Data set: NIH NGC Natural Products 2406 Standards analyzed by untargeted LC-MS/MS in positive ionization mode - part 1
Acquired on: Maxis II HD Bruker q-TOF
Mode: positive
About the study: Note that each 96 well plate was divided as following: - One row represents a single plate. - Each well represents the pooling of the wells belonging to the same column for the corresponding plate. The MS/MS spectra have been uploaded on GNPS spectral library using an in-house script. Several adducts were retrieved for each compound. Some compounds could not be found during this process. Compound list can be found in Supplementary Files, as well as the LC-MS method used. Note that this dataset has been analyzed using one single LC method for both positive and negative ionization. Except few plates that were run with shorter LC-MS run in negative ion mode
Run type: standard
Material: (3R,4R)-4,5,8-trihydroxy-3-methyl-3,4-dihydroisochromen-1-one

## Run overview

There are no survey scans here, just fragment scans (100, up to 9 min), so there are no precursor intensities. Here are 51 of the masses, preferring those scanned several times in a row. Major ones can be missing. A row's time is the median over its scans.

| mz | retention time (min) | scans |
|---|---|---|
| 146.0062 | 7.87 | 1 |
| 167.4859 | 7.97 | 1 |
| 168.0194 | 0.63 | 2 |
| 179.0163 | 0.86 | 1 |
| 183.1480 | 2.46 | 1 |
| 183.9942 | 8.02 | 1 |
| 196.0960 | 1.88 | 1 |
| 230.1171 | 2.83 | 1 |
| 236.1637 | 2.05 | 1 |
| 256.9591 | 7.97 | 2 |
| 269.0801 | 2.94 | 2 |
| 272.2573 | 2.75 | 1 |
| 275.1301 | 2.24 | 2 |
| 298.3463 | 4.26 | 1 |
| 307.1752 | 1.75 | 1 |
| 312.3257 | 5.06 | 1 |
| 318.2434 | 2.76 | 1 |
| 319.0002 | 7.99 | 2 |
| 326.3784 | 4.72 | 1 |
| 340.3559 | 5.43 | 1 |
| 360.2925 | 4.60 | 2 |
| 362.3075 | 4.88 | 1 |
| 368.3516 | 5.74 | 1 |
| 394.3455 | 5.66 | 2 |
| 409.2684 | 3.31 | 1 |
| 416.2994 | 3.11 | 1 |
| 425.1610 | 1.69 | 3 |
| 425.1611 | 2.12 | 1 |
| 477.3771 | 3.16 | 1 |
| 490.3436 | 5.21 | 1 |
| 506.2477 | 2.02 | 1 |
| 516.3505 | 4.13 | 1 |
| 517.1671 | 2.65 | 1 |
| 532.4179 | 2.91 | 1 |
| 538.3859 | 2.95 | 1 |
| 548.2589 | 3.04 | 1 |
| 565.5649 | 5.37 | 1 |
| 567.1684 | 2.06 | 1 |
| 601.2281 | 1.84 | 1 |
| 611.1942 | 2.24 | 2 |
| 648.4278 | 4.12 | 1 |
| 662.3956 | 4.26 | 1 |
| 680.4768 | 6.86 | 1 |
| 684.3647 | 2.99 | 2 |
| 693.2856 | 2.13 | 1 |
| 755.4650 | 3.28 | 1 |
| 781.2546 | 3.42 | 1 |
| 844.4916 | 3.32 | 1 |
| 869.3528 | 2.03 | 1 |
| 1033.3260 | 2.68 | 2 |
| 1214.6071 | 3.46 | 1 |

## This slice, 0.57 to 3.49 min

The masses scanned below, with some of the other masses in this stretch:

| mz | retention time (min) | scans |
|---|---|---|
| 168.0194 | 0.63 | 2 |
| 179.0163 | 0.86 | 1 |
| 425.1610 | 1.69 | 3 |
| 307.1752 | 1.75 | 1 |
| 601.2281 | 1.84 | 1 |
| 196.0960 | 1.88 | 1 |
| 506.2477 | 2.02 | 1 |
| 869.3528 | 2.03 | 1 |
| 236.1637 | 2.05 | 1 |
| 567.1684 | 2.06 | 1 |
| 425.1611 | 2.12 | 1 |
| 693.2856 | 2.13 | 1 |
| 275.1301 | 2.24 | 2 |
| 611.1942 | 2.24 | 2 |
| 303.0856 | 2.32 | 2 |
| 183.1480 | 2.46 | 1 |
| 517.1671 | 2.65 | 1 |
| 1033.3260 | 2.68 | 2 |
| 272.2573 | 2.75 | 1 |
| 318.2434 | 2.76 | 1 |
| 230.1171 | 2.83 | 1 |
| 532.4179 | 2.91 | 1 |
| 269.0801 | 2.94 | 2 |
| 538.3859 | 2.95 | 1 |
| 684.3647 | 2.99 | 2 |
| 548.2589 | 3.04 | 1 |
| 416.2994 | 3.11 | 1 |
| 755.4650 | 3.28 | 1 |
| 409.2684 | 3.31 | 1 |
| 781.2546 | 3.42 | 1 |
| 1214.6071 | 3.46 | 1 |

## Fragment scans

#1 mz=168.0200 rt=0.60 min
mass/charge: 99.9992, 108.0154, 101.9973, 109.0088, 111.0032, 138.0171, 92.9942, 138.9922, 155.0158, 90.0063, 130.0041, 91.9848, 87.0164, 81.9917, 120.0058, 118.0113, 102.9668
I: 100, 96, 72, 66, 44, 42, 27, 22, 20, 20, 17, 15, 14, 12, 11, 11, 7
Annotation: Likely magnesium adduct ion: MgC5H8N2OS+.

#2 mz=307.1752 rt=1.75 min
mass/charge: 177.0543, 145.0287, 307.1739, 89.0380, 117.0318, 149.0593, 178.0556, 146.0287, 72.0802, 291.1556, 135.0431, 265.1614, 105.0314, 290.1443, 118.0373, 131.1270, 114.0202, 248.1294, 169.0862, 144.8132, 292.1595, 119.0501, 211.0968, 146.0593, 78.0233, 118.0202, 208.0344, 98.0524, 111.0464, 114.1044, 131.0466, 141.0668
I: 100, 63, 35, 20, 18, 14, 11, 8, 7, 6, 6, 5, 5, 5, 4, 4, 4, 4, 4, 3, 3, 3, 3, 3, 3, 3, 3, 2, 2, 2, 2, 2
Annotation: Likely Feruloyl agmatine, COc1cc(C=CC(=O)NCCCCNC(=N)N)ccc1O (C15H22N4O3, [M+H]+). Likely class: Cinnamic acids and derivatives.
Candidates for C15H22N4O3 [M+H]+, with the chance of each:
82% Feruloyl agmatine, COc1cc(C=CC(=O)NCCCCNC(=N)N)ccc1O
18% other
Peak assignments:
72.0802 C4H10N+
89.0380 C7H5+
114.0202 C4H4NO3+
135.0431 C8H7O2+
145.0287 C9H5O2+
149.0593 C9H9O2+ (piece *C=Cc1ccc(O)c(OC)c1)
177.0543 C10H9O3+ feruloyl acylium
307.1739 C15H23N4O3+ (precursor)

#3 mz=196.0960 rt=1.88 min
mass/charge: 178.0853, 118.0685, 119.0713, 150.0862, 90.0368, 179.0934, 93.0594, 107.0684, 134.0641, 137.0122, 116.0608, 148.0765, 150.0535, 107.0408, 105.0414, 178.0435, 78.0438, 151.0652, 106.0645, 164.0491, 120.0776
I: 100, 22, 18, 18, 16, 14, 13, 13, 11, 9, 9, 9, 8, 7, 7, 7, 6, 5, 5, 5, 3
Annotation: Ion formula probably C10H14NO3+.
Peak assignments:
106.0645 C7H8N+ (C3H6O3 lost)
107.0684 C4H11O3+ (C6H3N lost)
119.0713 C5H11O3+ (C5H3N lost)
148.0765 C9H10NO+ (CH4O2 lost)
150.0535 C8H8NO2+ (C2H6O lost)
178.0853 C10H12NO2+ (H2O lost)

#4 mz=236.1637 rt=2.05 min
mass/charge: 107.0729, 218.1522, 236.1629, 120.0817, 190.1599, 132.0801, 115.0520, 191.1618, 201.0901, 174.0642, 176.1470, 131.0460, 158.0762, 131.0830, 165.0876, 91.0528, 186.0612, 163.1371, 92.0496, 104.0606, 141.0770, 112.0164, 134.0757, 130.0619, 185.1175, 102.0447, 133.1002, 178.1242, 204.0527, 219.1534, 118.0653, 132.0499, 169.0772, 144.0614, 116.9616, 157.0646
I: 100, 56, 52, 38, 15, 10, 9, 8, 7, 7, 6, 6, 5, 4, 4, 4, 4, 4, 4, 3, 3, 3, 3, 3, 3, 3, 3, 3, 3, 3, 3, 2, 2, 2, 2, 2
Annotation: Ion formula probably C14H22NO2+.
Peak assignments:
91.0528 C7H7+
120.0817 C8H10N+
132.0801 C9H10N+
190.1599 C13H20N+ (CH2O2 lost)
218.1522 C14H20NO+ (H2O lost)
236.1629 C14H22NO2+ (precursor)

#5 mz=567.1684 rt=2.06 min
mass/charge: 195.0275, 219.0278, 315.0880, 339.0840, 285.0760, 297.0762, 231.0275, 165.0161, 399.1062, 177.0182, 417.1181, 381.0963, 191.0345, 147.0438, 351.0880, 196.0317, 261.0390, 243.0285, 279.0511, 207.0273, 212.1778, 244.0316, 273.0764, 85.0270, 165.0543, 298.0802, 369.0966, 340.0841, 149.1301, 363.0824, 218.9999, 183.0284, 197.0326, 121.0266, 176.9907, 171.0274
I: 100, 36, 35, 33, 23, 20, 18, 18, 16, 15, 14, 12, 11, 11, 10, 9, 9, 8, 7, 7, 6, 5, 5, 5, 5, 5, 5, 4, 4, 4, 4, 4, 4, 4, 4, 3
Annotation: Tentatively O=C1CC(c2ccc(O)cc2)Oc2cc(O)c(C3OC(CO)C(O)C(O)C3OC3OCC(O)C(O)C3O)c(O)c21 or a related isomer (C26H30O14, [M+H]+). Likely class: Flavonoids.
Peak assignments:
85.0270 C4H5O2+
147.0438 C9H7O2+
165.0543 C9H9O3+
177.0182 C9H5O4+
183.0284 C8H7O5+
191.0345 C10H7O4+
195.0275 C9H7O5+
207.0273 C10H7O5+
219.0278 C11H7O5+
231.0275 C12H7O5+
243.0285 C13H7O5+
261.0390 C13H9O6+
273.0764 C15H13O5+
279.0511 C13H11O7+
285.0760 C16H13O5+
297.0762 C17H13O5+
315.0880 C17H15O6+
339.0840 C19H15O6+
369.0966 C20H17O7+
399.1062 C21H19O8+
417.1181 C21H21O9+

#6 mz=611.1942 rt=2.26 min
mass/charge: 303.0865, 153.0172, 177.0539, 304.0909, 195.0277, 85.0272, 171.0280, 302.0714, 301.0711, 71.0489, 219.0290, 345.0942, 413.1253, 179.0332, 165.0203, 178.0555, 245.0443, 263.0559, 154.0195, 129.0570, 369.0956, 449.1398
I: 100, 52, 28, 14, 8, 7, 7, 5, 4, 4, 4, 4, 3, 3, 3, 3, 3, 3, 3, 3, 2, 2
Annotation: Tentatively Hesperidin, COc1ccc(C2CC(=O)c3c(O)cc(OC4OC(COC5OC(C)C(O)C(O)C5O)C(O)C(O)C4O)cc3O2)cc1O or a related isomer (C28H34O15, [M+H]+). Likely class: Flavonoids.
Peak assignments:
71.0489 C4H7O+
85.0272 C4H5O2+
153.0172 C7H5O4+
171.0280 C7H7O5+
177.0539 C10H9O3+
195.0277 C9H7O5+
219.0290 C11H7O5+
301.0711 C16H13O6+
303.0865 C16H15O6+

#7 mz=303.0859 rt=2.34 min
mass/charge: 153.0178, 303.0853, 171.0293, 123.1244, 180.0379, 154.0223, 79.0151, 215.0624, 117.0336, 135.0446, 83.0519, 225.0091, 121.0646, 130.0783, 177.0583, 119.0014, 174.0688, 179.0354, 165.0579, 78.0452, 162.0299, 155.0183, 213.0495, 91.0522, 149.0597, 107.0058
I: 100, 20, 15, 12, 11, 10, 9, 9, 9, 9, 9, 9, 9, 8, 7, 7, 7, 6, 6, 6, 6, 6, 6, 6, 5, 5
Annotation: The ion is C16H15O6+.
Peak assignments:
117.0336 C8H5O+
121.0646 C8H9O+
135.0446 C8H7O2+
149.0597 C9H9O2+
153.0178 C7H5O4+
171.0293 C7H7O5+
179.0354 C9H7O4+
303.0853 C16H15O6+ (precursor)

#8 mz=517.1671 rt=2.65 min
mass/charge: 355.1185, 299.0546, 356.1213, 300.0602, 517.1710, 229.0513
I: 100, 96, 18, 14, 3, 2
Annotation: Ion formula probably C26H29O11+.
Peak assignments:
299.0546 C16H11O6+
355.1185 C20H19O6+
517.1710 C26H29O11+ (precursor)

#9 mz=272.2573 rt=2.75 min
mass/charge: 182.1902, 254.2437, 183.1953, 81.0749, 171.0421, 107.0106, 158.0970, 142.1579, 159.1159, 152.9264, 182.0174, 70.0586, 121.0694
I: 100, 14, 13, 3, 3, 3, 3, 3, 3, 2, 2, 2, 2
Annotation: Ion formula probably C16H34NO2+.
Peak assignments:
182.1902 C12H24N+ (C4H10O2 lost)

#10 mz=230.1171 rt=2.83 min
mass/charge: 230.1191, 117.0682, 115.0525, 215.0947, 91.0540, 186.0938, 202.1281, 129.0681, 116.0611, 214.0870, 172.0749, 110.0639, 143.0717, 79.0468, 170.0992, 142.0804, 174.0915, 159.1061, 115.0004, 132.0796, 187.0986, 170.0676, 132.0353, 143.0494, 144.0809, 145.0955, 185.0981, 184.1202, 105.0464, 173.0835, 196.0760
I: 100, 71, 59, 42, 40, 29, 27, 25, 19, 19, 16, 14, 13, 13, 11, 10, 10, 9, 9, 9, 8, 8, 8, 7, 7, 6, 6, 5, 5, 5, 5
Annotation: Ion formula probably C14H16NO2+.
Peak assignments:
91.0540 C7H7+
115.0525 C9H7+
117.0682 C9H9+
129.0681 C10H9+
132.0796 C9H10N+ (C5H6O2 lost)
143.0494 C10H7O+ (C4H9NO lost)
144.0809 C10H10N+ (C4H6O2 lost)
172.0749 C11H10NO+ (C3H6O lost)
174.0915 C11H12NO+ (C3H4O lost)
185.0981 C13H13O+ (CH3NO lost)
196.0760 C13H10NO+
214.0870 C13H12NO2+ (CH4 lost)
230.1191 C14H16NO2+ (precursor)

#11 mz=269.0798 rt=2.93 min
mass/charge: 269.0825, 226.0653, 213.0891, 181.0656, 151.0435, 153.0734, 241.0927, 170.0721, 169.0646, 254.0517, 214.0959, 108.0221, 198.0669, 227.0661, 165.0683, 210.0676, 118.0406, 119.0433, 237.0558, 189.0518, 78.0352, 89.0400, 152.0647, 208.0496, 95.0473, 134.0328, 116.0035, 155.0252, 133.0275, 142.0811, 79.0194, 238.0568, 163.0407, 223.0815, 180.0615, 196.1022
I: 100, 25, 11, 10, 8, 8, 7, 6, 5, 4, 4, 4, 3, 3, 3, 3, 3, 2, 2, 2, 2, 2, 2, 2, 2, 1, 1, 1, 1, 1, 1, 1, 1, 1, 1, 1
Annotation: Likely formula C16H12O4 ([M+H]+, ion C16H13O4+).

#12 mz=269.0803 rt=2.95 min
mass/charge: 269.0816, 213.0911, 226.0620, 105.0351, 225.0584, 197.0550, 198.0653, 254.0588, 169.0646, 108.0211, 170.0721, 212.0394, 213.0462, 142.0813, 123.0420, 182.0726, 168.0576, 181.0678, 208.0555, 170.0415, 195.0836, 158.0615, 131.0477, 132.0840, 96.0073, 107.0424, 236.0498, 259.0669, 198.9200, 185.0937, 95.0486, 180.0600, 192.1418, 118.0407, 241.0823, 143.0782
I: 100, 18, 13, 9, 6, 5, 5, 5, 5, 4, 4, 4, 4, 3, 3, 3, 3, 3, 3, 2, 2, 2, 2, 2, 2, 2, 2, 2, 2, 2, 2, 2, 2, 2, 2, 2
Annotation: The ion is C16H13O4+.
Candidates for C16H12O4 [M+H]+, with the chance of each:
47% isoformononetin, COc1ccc2c(=O)c(-c3ccc(O)cc3)coc2c1
5% Formononetin, COc1ccc(-c2coc3cc(O)ccc3c2=O)cc1
3% 6-hydroxy-3-(4-methoxyphenyl)chromen-4-one, COc1ccc(-c2coc3ccc(O)cc3c2=O)cc1
45% other
Peak assignments:
95.0486 C6H7O+
105.0351 C7H5O+
131.0477 C9H7O+
169.0646 C12H9O+
213.0911 C14H13O2+ (C2O2 lost)
269.0816 C16H13O4+ (precursor)

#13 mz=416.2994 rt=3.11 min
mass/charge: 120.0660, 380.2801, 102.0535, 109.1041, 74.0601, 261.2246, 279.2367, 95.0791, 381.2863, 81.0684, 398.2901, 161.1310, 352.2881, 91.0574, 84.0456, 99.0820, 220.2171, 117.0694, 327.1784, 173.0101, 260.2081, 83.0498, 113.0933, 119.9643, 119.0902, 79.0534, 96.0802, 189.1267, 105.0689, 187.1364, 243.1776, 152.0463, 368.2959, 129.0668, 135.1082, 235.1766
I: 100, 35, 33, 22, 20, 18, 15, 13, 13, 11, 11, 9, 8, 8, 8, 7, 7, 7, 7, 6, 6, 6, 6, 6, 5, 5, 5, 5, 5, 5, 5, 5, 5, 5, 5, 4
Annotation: Likely formula C22H41NO6 ([M+H]+, ion C22H42NO6+).
Peak assignments:
74.0601 C3H8NO+
79.0534 C6H7+
81.0684 C6H9+
83.0498 C5H7O+
84.0456 C4H6NO+
99.0820 C6H11O+
102.0535 C4H8NO2+
105.0689 C8H9+
117.0694 C9H9+
120.0660 C4H10NO3+
161.1310 C12H17+
189.1267 C13H17O+
352.2881 C21H38NO3+ (CH2O2 + H2O lost)
380.2801 C22H38NO4+ (2 H2O lost)
398.2901 C22H40NO5+ (H2O lost)

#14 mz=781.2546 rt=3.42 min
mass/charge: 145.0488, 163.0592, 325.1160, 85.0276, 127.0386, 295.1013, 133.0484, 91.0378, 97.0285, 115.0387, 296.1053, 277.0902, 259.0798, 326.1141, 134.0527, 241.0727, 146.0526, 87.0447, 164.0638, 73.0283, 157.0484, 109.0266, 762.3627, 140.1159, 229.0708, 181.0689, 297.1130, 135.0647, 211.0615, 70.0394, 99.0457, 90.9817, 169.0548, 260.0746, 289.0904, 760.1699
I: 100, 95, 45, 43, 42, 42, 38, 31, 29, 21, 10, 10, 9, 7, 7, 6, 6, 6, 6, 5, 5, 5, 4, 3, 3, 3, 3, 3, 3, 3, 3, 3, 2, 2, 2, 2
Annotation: Ion formula probably C29H49O24+. Likely class: Organooxygen compounds.
Peak assignments:
73.0283 C3H5O2+
85.0276 C4H5O2+
87.0447 C4H7O2+
91.0378 C3H7O3+
97.0285 C5H5O2+
109.0266 C6H5O2+
115.0387 C5H7O3+
127.0386 C6H7O3+
133.0484 C5H9O4+
145.0488 C6H9O4+
157.0484 C7H9O4+
163.0592 C6H11O5+
241.0727 C11H13O6+
259.0798 C11H15O7+
277.0902 C11H17O8+
295.1013 C11H19O9+
325.1160 C12H21O10+

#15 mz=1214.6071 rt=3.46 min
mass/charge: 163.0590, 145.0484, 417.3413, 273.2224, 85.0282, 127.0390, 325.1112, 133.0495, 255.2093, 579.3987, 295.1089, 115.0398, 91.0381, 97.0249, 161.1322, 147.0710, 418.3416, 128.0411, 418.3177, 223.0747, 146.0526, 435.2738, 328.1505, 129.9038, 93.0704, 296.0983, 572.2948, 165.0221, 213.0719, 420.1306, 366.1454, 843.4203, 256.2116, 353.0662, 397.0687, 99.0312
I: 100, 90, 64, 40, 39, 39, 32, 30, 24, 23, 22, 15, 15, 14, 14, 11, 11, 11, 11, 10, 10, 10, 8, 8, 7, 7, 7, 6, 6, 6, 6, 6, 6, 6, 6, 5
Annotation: Ion formula probably C56H96NO27+.
Peak assignments:
85.0282 C4H5O2+
91.0381 C3H7O3+
93.0704 C7H9+
115.0398 C5H7O3+
127.0390 C6H7O3+
133.0495 C5H9O4+
145.0484 C6H9O4+
161.1322 C12H17+
163.0590 C6H11O5+
213.0719 C17H9+
223.0747 C15H11O2+
255.2093 C19H27+
273.2224 C19H29O+
295.1089 C22H15O+
296.0983 C10H18NO9+
325.1112 C12H21O10+
353.0662 C19H13O7+
418.3177 C22H44NO6+
435.2738 C25H39O6+
843.4203 C38H67O20+

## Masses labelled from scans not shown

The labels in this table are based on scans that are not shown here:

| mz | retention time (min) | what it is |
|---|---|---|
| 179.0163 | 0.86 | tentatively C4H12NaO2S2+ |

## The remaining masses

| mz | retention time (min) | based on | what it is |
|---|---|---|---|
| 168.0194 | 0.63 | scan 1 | probably a magnesium adduct ion |
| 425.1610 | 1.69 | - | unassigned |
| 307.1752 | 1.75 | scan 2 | likely Feruloyl agmatine, C15H22N4O3 [M+H]+ |
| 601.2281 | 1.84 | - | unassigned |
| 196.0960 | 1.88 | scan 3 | tentatively C10H14NO3+ |
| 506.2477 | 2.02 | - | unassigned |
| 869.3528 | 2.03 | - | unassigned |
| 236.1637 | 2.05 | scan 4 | tentatively C14H22NO2+ |
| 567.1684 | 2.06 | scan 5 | tentatively O=C1CC(c2ccc(O)cc2)Oc2cc(O)c(C3OC(CO)C(O)C(O)C3OC3OCC(O)C(O)C3O)c(O)c21 or an isomer, C26H30O14 [M+H]+ |
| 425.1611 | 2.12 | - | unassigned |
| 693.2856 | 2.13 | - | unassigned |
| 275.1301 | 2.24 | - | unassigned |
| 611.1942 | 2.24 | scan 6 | tentatively Hesperidin or an isomer, C28H34O15 [M+H]+ |
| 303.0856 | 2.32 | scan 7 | C16H15O6+ |
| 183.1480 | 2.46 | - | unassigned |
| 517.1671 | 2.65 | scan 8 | tentatively C26H29O11+ |
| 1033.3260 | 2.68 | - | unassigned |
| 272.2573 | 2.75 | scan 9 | tentatively C16H34NO2+ |
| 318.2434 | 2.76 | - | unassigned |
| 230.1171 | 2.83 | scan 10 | tentatively C14H16NO2+ |
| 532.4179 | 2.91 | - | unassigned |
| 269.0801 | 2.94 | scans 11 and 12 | probably C16H12O4 [M+H]+ |
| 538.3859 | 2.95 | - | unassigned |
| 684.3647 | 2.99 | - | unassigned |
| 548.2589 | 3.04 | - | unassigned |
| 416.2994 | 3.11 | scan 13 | probably C22H41NO6 [M+H]+ |
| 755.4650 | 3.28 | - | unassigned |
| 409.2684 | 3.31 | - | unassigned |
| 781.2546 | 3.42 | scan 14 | tentatively C29H49O24+ |
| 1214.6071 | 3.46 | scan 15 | tentatively C56H96NO27+ |